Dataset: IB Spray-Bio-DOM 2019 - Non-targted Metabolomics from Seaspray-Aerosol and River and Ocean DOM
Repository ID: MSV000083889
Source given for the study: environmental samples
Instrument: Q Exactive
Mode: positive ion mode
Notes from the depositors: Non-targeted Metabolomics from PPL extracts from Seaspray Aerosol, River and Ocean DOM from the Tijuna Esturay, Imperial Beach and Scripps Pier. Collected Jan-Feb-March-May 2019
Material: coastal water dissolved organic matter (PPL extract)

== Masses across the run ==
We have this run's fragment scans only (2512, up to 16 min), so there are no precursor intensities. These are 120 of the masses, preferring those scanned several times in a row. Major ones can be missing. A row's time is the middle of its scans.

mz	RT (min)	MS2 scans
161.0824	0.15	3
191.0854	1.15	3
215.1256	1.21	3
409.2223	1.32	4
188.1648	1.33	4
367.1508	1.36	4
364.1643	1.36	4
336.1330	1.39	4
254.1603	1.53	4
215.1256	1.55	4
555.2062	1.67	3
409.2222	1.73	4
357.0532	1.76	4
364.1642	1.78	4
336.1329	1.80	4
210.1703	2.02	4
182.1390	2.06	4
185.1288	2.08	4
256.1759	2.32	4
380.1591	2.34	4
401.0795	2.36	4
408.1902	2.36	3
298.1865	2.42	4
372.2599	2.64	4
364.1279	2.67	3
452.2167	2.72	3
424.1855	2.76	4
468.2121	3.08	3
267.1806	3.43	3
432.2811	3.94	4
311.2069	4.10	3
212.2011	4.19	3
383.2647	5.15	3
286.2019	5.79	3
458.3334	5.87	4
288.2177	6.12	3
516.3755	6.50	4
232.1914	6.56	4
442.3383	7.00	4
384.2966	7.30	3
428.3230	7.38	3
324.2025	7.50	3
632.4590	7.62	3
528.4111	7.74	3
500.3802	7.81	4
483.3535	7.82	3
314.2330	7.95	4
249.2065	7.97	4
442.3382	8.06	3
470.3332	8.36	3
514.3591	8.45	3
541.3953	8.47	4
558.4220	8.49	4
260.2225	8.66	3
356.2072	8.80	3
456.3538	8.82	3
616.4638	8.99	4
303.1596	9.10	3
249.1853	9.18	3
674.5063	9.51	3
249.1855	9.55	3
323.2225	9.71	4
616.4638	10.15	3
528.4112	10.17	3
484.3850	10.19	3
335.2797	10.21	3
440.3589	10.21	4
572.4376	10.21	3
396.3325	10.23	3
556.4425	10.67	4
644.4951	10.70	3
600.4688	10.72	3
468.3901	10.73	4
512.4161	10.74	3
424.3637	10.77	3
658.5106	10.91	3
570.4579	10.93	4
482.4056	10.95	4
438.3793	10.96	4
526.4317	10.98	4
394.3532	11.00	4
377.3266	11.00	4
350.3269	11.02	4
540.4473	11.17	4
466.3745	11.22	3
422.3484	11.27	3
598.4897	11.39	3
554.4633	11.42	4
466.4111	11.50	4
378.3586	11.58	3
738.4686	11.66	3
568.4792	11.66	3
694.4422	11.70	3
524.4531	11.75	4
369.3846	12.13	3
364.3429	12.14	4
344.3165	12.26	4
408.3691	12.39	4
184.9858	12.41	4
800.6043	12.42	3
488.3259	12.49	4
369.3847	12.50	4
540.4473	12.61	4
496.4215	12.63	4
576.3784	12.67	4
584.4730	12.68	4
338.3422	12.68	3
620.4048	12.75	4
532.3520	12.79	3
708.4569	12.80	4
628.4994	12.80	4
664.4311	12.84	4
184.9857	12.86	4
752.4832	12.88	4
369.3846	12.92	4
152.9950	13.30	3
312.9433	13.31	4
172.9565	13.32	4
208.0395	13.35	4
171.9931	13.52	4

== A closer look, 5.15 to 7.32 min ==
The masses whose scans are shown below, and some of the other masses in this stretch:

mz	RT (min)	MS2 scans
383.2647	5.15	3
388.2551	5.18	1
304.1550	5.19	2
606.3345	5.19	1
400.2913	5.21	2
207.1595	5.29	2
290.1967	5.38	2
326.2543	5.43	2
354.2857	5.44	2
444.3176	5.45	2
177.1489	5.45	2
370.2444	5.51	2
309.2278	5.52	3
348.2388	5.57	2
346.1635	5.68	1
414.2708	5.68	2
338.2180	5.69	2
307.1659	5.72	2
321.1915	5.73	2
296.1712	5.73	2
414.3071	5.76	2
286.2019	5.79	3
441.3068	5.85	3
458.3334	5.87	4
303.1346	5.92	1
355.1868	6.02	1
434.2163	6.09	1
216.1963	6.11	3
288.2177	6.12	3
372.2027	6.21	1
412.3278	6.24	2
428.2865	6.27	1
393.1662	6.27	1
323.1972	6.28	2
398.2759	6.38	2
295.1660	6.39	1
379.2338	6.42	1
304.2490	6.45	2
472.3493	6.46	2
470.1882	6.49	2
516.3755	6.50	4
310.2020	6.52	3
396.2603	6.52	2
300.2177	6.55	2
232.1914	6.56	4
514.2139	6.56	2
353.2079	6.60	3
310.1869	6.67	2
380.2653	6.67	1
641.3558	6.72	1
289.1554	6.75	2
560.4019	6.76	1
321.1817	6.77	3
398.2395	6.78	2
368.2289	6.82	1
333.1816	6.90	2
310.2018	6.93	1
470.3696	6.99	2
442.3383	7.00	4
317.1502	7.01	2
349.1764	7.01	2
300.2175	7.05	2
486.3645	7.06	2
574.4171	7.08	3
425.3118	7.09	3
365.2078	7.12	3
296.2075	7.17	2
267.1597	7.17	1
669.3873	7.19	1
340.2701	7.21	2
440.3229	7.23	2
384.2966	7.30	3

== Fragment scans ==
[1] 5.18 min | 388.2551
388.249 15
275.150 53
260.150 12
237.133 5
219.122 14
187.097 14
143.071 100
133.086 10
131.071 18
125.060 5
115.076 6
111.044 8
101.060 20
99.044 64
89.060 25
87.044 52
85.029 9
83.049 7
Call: Ion formula probably C16H38NO9+. Confidence 0.58.
Fragment ions:
- 83.049: C5H7O+
- 85.029: C4H5O2+
- 87.044: C4H7O2+
- 89.060: C4H9O2+
- 99.044: C5H7O2+
- 101.060: C5H9O2+
- 111.044: C6H7O2+
- 115.076: C6H11O2+
- 125.060: C7H9O2+
- 131.071: C6H11O3+
- 143.071: C7H11O3+
- 187.097: C9H15O4+
- 275.150: C13H23O6+

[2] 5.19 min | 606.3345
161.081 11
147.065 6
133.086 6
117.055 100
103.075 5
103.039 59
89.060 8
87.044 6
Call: [M+NH4]+ of C25H48O15, probably COC(=O)COCCOCCOCCOCCOCCOCCOCCOCCOCCOCCOCC(=O)O. Confidence 0.71. Likely class: Carboxylic acids and derivatives.
Fragment ions:
- 87.044: C4H7O2+
- 89.060: C4H9O2+
- 103.039: C4H7O3+
- 103.075: C5H11O2+
- 117.055: C5H9O3+
- 147.065: C6H11O4+
- 161.081: C7H13O4+
Ranked candidates for C25H48O15 [M+NH4]+:
- COC(=O)COCCOCCOCCOCCOCCOCCOCCOCCOCCOCCOCC(=O)O, p=0.71
- none of these, p=0.29

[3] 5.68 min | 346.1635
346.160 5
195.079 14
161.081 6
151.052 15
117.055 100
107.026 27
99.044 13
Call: Ion formula probably C17H25NNaO5+. This ion alone may not settle the call. Confidence 0.87.
Fragment ions:
- 99.044: C5H7O2+
- 117.055: C5H9O3+
- 161.081: C7H13O4+
- 195.079: C12H12NaO+
- 346.160: C17H25NNaO5+ (precursor)

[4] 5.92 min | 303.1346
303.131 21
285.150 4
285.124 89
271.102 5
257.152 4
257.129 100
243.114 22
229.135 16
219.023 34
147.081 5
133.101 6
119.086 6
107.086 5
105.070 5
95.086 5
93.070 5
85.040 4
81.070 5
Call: Likely formula C16H18N2O4 ([M+H]+, ion C16H19N2O4+). Confidence 0.88.
Fragment ions:
- 81.070: C6H9+
- 85.040: C3H5N2O+
- 93.070: C7H9+
- 95.086: C7H11+
- 105.070: C8H9+
- 107.086: C8H11+
- 119.086: C9H11+
- 147.081: C10H11O+
- 229.135: C14H17N2O+ loss of C2H2O3
- 257.129: C15H17N2O2+ loss of CH2O2
- 285.124: C16H17N2O3+ loss of H2O
- 303.131: C16H19N2O4+ (precursor)
Ranked candidates for C16H18N2O4 [M+H]+:
- C=CC1=C(C)C(=O)NC1=CC1=C(C)C(CCC(=O)O)C(=O)N1, p=0.14
- C=CC1=C(C)C(=CC2=C(C)C(CCC(=O)O)C(=O)N2)NC1=O, p=0.08
- none of these, p=0.78

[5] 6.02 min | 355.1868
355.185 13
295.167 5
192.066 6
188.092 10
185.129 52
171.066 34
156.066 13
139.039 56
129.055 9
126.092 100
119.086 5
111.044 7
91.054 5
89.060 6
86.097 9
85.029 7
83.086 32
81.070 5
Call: Likely formula C17H26N2O6 ([M+H]+, ion C17H27N2O6+). Confidence 0.84.
Fragment ions:
- 81.070: C6H9+
- 83.086: C6H11+
- 85.029: C4H5O2+
- 86.097: C5H12N+
- 89.060: C4H9O2+
- 91.054: C7H7+
- 111.044: C6H7O2+
- 119.086: C9H11+
- 126.092: C7H12NO+
- 129.055: C6H9O3+
- 139.039: C7H7O3+
- 156.066: C7H10NO3+
- 171.066: C8H11O4+
- 185.129: C9H17N2O2+
- 188.092: C8H14NO4+
- 192.066: C10H10NO3+
- 295.167: C15H23N2O4+ loss of C2H4O2
- 355.185: C17H27N2O6+ (precursor)

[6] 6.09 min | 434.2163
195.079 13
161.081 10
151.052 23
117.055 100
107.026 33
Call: [M+NH4]+ of C17H33ClO9; best candidate, uncertain: COC(=O)COCCOCCOCCOCCOCCOCCOCCCl. Confidence 0.65. Likely class: Carboxylic acids and derivatives.
Fragment ions:
- 107.026: C4H8ClO+
- 117.055: C5H9O3+
- 151.052: C6H12ClO2+
- 161.081: C7H13O4+
- 195.079: C8H16ClO3+
Ranked candidates for C17H33ClO9 [M+NH4]+:
- COC(=O)COCCOCCOCCOCCOCCOCCOCCCl, p=0.65
- O=C(O)CCOCCOCCOCCOCCOCCOCCOCCCl, p=0.04
- none of these, p=0.31

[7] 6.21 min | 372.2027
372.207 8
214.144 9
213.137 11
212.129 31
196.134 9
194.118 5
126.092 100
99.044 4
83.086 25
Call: Ion formula probably C18H30NO7+. Confidence 0.64.
Fragment ions:
- 83.086: C6H11+
- 99.044: C5H7O2+
- 126.092: C7H12NO+
- 194.118: C11H16NO2+
- 196.134: C11H18NO2+
- 212.129: C11H18NO3+
- 214.144: C11H20NO3+

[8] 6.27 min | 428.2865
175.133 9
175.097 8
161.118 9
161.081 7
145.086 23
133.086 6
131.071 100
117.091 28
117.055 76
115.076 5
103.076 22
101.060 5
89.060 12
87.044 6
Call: Likely formula C19H38O9 ([M+NH4]+, ion C19H42NO9+). Confidence 0.85.
Fragment ions:
- 87.044: C4H7O2+
- 89.060: C4H9O2+
- 101.060: C5H9O2+
- 103.076: C5H11O2+
- 115.076: C6H11O2+
- 117.055: C5H9O3+
- 117.091: C6H13O2+
- 131.071: C6H11O3+
- 145.086: C7H13O3+
- 161.081: C7H13O4+
- 161.118: C8H17O3+
- 175.097: C8H15O4+
- 175.133: C9H19O3+
Ranked candidates for C19H38O9 [M+NH4]+:
- COC(=O)CCOCCOCCOCCOCCOCCOCCOC(C)C, p=0.18
- CCOCCOCCOCCOCCOCCOCCOCCC(=O)OCC, p=0.14
- none of these, p=0.68

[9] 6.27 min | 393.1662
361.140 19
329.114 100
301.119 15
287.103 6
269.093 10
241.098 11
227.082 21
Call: Likely formula C19H24N2O7 ([M+H]+, ion C19H25N2O7+). Confidence 0.88.
Fragment ions:
- 227.082: C13H11N2O2+
- 241.098: C14H13N2O2+
- 287.103: C15H15N2O4+
- 301.119: C16H17N2O4+ loss of C3H8O3
- 329.114: C17H17N2O5+
- 361.140: C18H21N2O6+ loss of CH4O

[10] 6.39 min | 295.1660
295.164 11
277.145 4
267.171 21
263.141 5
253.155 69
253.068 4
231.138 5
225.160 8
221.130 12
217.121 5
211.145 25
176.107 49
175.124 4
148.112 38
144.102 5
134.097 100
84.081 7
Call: Ion formula probably C15H23N2O4+. Confidence 0.65.
Fragment ions:
- 84.081: C5H10N+
- 134.097: C9H12N+
- 144.102: C7H14NO2+
- 148.112: C10H14N+
- 175.124: C11H15N2+
- 176.107: C11H14NO+
- 211.145: C11H19N2O2+ loss of C4H4O2
- 225.160: C12H21N2O2+ loss of C3H2O2
- 253.155: C13H21N2O3+ loss of C2H2O
- 267.171: C14H23N2O3+ loss of CO
- 295.164: C15H23N2O4+ (precursor)

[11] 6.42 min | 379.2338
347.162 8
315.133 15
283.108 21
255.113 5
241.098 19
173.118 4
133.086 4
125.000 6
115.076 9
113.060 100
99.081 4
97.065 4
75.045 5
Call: Ion formula probably C18H35O8+. This ion alone may not settle the call. Confidence 0.66.
Fragment ions:
- 75.045: C3H7O2+
- 97.065: C6H9O+
- 99.081: C6H11O+
- 113.060: C6H9O2+
- 115.076: C6H11O2+
- 173.118: C9H17O3+

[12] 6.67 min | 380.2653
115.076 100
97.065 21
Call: Likely formula C18H34O7 ([M+NH4]+, ion C18H38NO7+). Confidence 0.85.
Fragment ions:
- 97.065: C6H9O+
- 115.076: C6H11O2+

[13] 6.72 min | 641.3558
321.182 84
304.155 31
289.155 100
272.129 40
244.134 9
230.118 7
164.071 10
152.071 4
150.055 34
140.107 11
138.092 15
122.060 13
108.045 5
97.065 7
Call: Possibly a dimer of the ion at 321.182. Ranked ion formulas (unconfirmed): C34H49N4O8+, score 0.24. Low-mass fragments fit 140.107 C8H14NO+, 138.092 C8H12NO+, 122.060 C7H8NO+, 97.065 C6H9O+.

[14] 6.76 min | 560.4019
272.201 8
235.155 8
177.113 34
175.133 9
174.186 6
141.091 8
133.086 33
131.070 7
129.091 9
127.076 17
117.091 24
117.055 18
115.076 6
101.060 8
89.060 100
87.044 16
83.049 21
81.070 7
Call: Likely formula C26H54O11 ([M+NH4]+, ion C26H58NO11+). Confidence 0.73. Likely class: Organooxygen compounds.
Fragment ions:
- 81.070: C6H9+
- 83.049: C5H7O+
- 87.044: C4H7O2+
- 89.060: C4H9O2+
- 101.060: C5H9O2+
- 115.076: C6H11O2+
- 117.055: C5H9O3+
- 117.091: C6H13O2+
- 127.076: C7H11O2+
- 129.091: C7H13O2+
- 131.070: C6H11O3+
- 141.091: C8H13O2+
- 174.186: C10H24NO+
- 175.133: C9H19O3+
- 177.113: C8H17O4+
- 235.155: C11H23O5+
- 272.201: C18H26NO+
Ranked candidates for C26H54O11 [M+NH4]+:
- CC(CO)OCC(C)OCC(C)OCC(C)OCC(C)OCC(C)OCCOCCOCCOCCO (in silico), p=0.12
- CC(O)COC(C)COC(C)COC(C)COC(C)COC(C)COCCOCCOCCOCCO (in silico), p=0.04
- none of these, p=0.84

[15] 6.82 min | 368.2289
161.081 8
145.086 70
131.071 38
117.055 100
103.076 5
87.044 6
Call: Likely formula C16H30O8 ([M+NH4]+, ion C16H34NO8+). Confidence 0.84.
Fragment ions:
- 87.044: C4H7O2+
- 103.076: C5H11O2+
- 117.055: C5H9O3+
- 131.071: C6H11O3+
- 145.086: C7H13O3+
- 161.081: C7H13O4+
Ranked candidates for C16H30O8 [M+NH4]+:
- CCOC(=O)CCOCCOCCOCCOCCC(=O)OCC, p=0.16
- C=CCOCCOCCOCCOCCOCCOCC(=O)OC, p=0.10
- C=CCOCCOCCOCCOCCOCCOCCC(=O)O, p=0.06
- C=COCCOCCOCCOCCOCCOCCC(=O)OC, p=0.04
- none of these, p=0.64

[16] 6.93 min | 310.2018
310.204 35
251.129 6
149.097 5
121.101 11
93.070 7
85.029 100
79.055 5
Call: [M+H]+ of CAR 10:3, C17H27NO4 (rule-based lipid annotation).
Fragment ions:
- 79.055: C6H7+
- 85.029: C4H5O2+
- 93.070: C7H9+
- 121.101: C9H13+
- 149.097: C10H13O+
- 251.129: C14H19O4+ loss of C3H9N
- 310.204: C17H28NO4+ (precursor)

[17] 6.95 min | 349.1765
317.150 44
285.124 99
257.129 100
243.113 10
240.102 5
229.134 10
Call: Likely formula C18H24N2O5 ([M+H]+, ion C18H25N2O5+). Confidence 0.93.
Fragment ions:
- 229.134: C14H17N2O+
- 240.102: C15H14NO2+
- 243.113: C14H15N2O2+
- 257.129: C15H17N2O2+ loss of C3H8O3
- 285.124: C16H17N2O3+
- 317.150: C17H21N2O4+ loss of CH4O

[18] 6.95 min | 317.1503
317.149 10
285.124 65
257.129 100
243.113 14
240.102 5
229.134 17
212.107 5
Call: Ion formula C17H21N2O4+; adduct and structure open. Confidence 0.99.
Fragment ions:
- 212.107: C14H14NO+
- 229.134: C14H17N2O+ loss of C3H4O3
- 240.102: C15H14NO2+ loss of C2H7NO2
- 243.113: C14H15N2O2+ loss of C3H6O2
- 257.129: C15H17N2O2+ loss of C2H4O2
- 285.124: C16H17N2O3+ loss of CH4O
- 317.149: C17H21N2O4+ (precursor)

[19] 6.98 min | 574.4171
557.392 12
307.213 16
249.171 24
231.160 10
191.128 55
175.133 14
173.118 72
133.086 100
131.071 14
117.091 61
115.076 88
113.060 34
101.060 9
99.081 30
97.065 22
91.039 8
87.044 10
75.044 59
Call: Likely formula C27H56O11 ([M+NH4]+, ion C27H60NO11+). Confidence 0.96.
Fragment ions:
- 75.044: C3H7O2+
- 87.044: C4H7O2+
- 91.039: C3H7O3+
- 97.065: C6H9O+
- 99.081: C6H11O+
- 101.060: C5H9O2+
- 113.060: C6H9O2+
- 115.076: C6H11O2+
- 117.091: C6H13O2+
- 131.071: C6H11O3+
- 173.118: C9H17O3+
- 175.133: C9H19O3+
- 191.128: C9H19O4+
- 231.160: C12H23O4+
- 249.171: C12H25O5+
- 307.213: C15H31O6+
- 557.392: C27H57O11+ loss of NH3

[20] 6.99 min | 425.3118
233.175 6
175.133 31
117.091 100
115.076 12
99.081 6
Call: Ion formula C21H45O8+; adduct and structure open. Confidence 1.00. Likely class: Organooxygen compounds.
Fragment ions:
- 99.081: C6H11O+
- 115.076: C6H11O2+
- 117.091: C6H13O2+
- 175.133: C9H19O3+
- 233.175: C12H25O4+

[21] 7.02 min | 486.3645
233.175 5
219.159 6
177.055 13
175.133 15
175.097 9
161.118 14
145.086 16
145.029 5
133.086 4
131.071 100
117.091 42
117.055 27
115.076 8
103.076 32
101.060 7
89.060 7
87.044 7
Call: Likely formula C23H48O9 ([M+NH4]+, ion C23H52NO9+). Confidence 0.91.
Fragment ions:
- 87.044: C4H7O2+
- 89.060: C4H9O2+
- 101.060: C5H9O2+
- 103.076: C5H11O2+
- 115.076: C6H11O2+
- 117.055: C5H9O3+
- 117.091: C6H13O2+
- 131.071: C6H11O3+
- 145.029: C9H5O2+
- 145.086: C7H13O3+
- 161.118: C8H17O3+
- 175.097: C8H15O4+
- 175.133: C9H19O3+
- 177.055: C10H9O3+
- 219.159: C11H23O4+
- 233.175: C12H25O4+

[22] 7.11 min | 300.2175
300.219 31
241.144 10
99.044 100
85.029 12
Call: Ion formula C16H30NO4+; adduct and structure open. Confidence 1.00. Likely class: Fatty Acyls.
Fragment ions:
- 85.029: C4H5O2+
- 99.044: C5H7O2+
- 241.144: C13H21O4+ loss of C3H9N
- 300.219: C16H30NO4+ (precursor)
Ranked candidates for C16H30NO4 [M]+:
- [4-carboxy-3-[(E)-oct-2-enoyl]oxybutyl]-trimethylazanium, CCCCCC=CC(=O)OC(CC[N+](C)(C)C)CC(=O)O, p=0.24
- none of these, p=0.76

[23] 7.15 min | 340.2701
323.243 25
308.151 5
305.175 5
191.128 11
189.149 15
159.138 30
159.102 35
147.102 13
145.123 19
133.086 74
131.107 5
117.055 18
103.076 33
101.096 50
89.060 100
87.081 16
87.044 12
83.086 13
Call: Likely formula C16H34O6 ([M+NH4]+, ion C16H38NO6+). Confidence 0.95. Likely class: Organooxygen compounds.
Fragment ions:
- 83.086: C6H11+
- 87.044: C4H7O2+
- 87.081: C5H11O+
- 89.060: C4H9O2+
- 101.096: C6H13O+
- 103.076: C5H11O2+
- 117.055: C5H9O3+
- 131.107: C7H15O2+
- 145.123: C8H17O2+
- 147.102: C7H15O3+
- 159.102: C8H15O3+
- 159.138: C9H19O2+
- 323.243: C16H35O6+ loss of NH3

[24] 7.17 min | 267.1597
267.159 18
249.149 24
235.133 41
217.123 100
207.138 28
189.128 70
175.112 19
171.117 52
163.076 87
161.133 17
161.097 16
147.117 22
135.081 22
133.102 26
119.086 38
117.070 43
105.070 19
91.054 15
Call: Ion formula C15H23O4+; adduct and structure open. Confidence 1.00.
Fragment ions:
- 91.054: C7H7+
- 105.070: C8H9+
- 117.070: C9H9+
- 119.086: C9H11+
- 135.081: C9H11O+
- 147.117: C11H15+
- 161.097: C11H13O+
- 161.133: C12H17+
- 163.076: C10H11O2+
- 171.117: C13H15+
- 175.112: C12H15O+ loss of C3H8O3
- 189.128: C13H17O+ loss of C2H6O3
- 207.138: C13H19O2+ loss of C2H4O2
- 217.123: C14H17O2+
- 235.133: C14H19O3+ loss of CH4O
- 249.149: C15H21O3+ loss of H2O
- 267.159: C15H23O4+ (precursor)

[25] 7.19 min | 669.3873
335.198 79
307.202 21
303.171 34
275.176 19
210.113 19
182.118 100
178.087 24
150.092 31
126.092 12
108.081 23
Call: Ion formula probably C36H53N4O8+. Confidence 0.84.
Fragment ions:
- 108.081: C7H10N+
- 126.092: C7H12NO+
- 150.092: C9H12NO+
- 178.087: C10H12NO2+
- 182.118: C10H16NO2+
- 210.113: C11H16NO3+
- 275.176: C16H23N2O2+
- 303.171: C17H23N2O3+
- 307.202: C17H27N2O3+
- 335.198: C18H27N2O4+

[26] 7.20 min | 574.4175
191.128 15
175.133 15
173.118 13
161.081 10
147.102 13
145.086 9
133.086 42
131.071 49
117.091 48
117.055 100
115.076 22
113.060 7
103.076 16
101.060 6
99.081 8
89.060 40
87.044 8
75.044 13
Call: Likely formula C27H56O11 ([M+NH4]+, ion C27H60NO11+). Confidence 0.95.
Fragment ions:
- 75.044: C3H7O2+
- 87.044: C4H7O2+
- 89.060: C4H9O2+
- 99.081: C6H11O+
- 101.060: C5H9O2+
- 103.076: C5H11O2+
- 113.060: C6H9O2+
- 115.076: C6H11O2+
- 117.055: C5H9O3+
- 117.091: C6H13O2+
- 131.071: C6H11O3+
- 145.086: C7H13O3+
- 147.102: C7H15O3+
- 161.081: C7H13O4+
- 173.118: C9H17O3+
- 175.133: C9H19O3+
- 191.128: C9H19O4+

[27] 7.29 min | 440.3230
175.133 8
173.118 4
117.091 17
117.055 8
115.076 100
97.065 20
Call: Likely formula C21H42O8 ([M+NH4]+, ion C21H46NO8+). Confidence 0.99. Likely class: Organooxygen compounds.
Fragment ions:
- 97.065: C6H9O+
- 115.076: C6H11O2+
- 117.055: C5H9O3+
- 117.091: C6H13O2+
- 173.118: C9H17O3+
- 175.133: C9H19O3+
Ranked candidates for C21H42O8 [M+NH4]+:
- CC(O)COC(C)COC(C)COC(C)COC(C)COC(C)COCC1CO1 (in silico), p=0.13
- none of these, p=0.87

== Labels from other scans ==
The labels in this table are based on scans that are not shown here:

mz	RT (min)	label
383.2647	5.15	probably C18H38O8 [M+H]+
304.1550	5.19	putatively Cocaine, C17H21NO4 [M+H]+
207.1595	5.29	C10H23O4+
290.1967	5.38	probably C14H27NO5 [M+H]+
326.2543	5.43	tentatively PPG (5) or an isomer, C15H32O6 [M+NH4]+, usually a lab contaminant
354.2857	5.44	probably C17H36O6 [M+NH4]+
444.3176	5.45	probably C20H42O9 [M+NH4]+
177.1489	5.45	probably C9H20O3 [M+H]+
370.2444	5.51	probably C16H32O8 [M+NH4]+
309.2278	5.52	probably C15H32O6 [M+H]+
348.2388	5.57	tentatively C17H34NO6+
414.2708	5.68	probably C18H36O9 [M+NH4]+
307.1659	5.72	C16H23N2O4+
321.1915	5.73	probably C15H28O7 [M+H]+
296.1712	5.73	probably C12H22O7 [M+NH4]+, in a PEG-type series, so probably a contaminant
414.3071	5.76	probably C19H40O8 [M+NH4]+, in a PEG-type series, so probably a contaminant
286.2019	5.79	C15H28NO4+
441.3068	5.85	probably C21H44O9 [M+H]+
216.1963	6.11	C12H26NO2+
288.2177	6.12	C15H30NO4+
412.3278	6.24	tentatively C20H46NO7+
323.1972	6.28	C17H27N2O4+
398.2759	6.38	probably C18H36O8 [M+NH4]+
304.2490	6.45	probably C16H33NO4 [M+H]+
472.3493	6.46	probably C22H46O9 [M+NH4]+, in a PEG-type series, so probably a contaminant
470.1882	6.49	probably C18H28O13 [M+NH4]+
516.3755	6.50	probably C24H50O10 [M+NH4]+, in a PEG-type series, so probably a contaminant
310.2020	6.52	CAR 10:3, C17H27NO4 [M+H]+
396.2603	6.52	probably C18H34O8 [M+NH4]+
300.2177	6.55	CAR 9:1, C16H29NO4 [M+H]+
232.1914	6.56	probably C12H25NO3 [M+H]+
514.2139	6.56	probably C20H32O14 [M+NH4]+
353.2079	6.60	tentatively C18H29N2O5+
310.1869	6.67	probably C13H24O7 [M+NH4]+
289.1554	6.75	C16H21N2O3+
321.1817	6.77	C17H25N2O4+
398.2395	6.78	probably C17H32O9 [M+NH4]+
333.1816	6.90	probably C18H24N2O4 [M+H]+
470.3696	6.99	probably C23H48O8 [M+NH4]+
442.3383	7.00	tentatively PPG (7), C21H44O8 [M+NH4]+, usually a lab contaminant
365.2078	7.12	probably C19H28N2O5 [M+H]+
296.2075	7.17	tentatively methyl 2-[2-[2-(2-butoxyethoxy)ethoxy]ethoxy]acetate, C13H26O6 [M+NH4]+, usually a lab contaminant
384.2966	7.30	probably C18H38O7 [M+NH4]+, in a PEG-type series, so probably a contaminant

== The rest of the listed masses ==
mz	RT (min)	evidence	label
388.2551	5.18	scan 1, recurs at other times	tentatively C16H38NO9+ (perhaps background, or a peak's tail)
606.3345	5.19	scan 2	likely COC(=O)COCCOCCOCCOCCOCCOCCOCCOCCOCCOCCOCC(=O)O, C25H48O15 [M+NH4]+, usually a lab contaminant
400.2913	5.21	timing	probably [M+NH4]+ of the molecule that gives 383.2647 (C18H38O8)
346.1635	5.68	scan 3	tentatively C17H25NNaO5+
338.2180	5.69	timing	probably [M+NH4]+ of the molecule that gives 321.1915 (C15H28O7)
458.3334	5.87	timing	probably [M+NH4]+ of the molecule that gives 441.3068 (C21H44O9)
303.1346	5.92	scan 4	probably C16H18N2O4 [M+H]+
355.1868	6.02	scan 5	probably C17H26N2O6 [M+H]+
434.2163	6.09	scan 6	tentatively COC(=O)COCCOCCOCCOCCOCCOCCOCCCl, C17H33ClO9 [M+NH4]+, usually a lab contaminant
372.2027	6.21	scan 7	tentatively C18H30NO7+
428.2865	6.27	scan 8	probably C19H38O9 [M+NH4]+, in a PEG-type series, so probably a contaminant
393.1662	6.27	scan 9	probably C19H24N2O7 [M+H]+
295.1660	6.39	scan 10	tentatively C15H23N2O4+
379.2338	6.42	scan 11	tentatively C18H35O8+
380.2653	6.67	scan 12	probably C18H34O7 [M+NH4]+
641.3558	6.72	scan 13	not assigned
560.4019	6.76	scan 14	probably C26H54O11 [M+NH4]+, in a PEG-type series, so probably a contaminant
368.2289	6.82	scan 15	probably C16H30O8 [M+NH4]+
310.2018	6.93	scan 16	CAR 10:3, C17H27NO4 [M+H]+
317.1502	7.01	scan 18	C17H21N2O4+
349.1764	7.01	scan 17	probably C18H24N2O5 [M+H]+
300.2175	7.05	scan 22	C16H30NO4+
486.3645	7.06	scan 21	probably C23H48O9 [M+NH4]+
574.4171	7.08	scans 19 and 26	probably C27H56O11 [M+NH4]+
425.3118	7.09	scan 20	C21H45O8+
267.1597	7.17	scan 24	C15H23O4+
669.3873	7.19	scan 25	tentatively C36H53N4O8+
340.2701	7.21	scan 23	probably C16H34O6 [M+NH4]+, in a PEG-type series, so probably a contaminant
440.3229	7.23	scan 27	probably C21H42O8 [M+NH4]+

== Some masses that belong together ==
- At 5.15 min, 2 masses probably come from one molecule, C18H38O8: 383.2647 [M+H]+ and 400.2913 [M+NH4]+.
- At 5.73 min, 2 masses probably come from one molecule, C15H28O7: 321.1915 [M+H]+ and 338.2180 [M+NH4]+.
- At 5.85 min, 2 masses probably come from one molecule, C21H44O9: 441.3068 [M+H]+ and 458.3334 [M+NH4]+.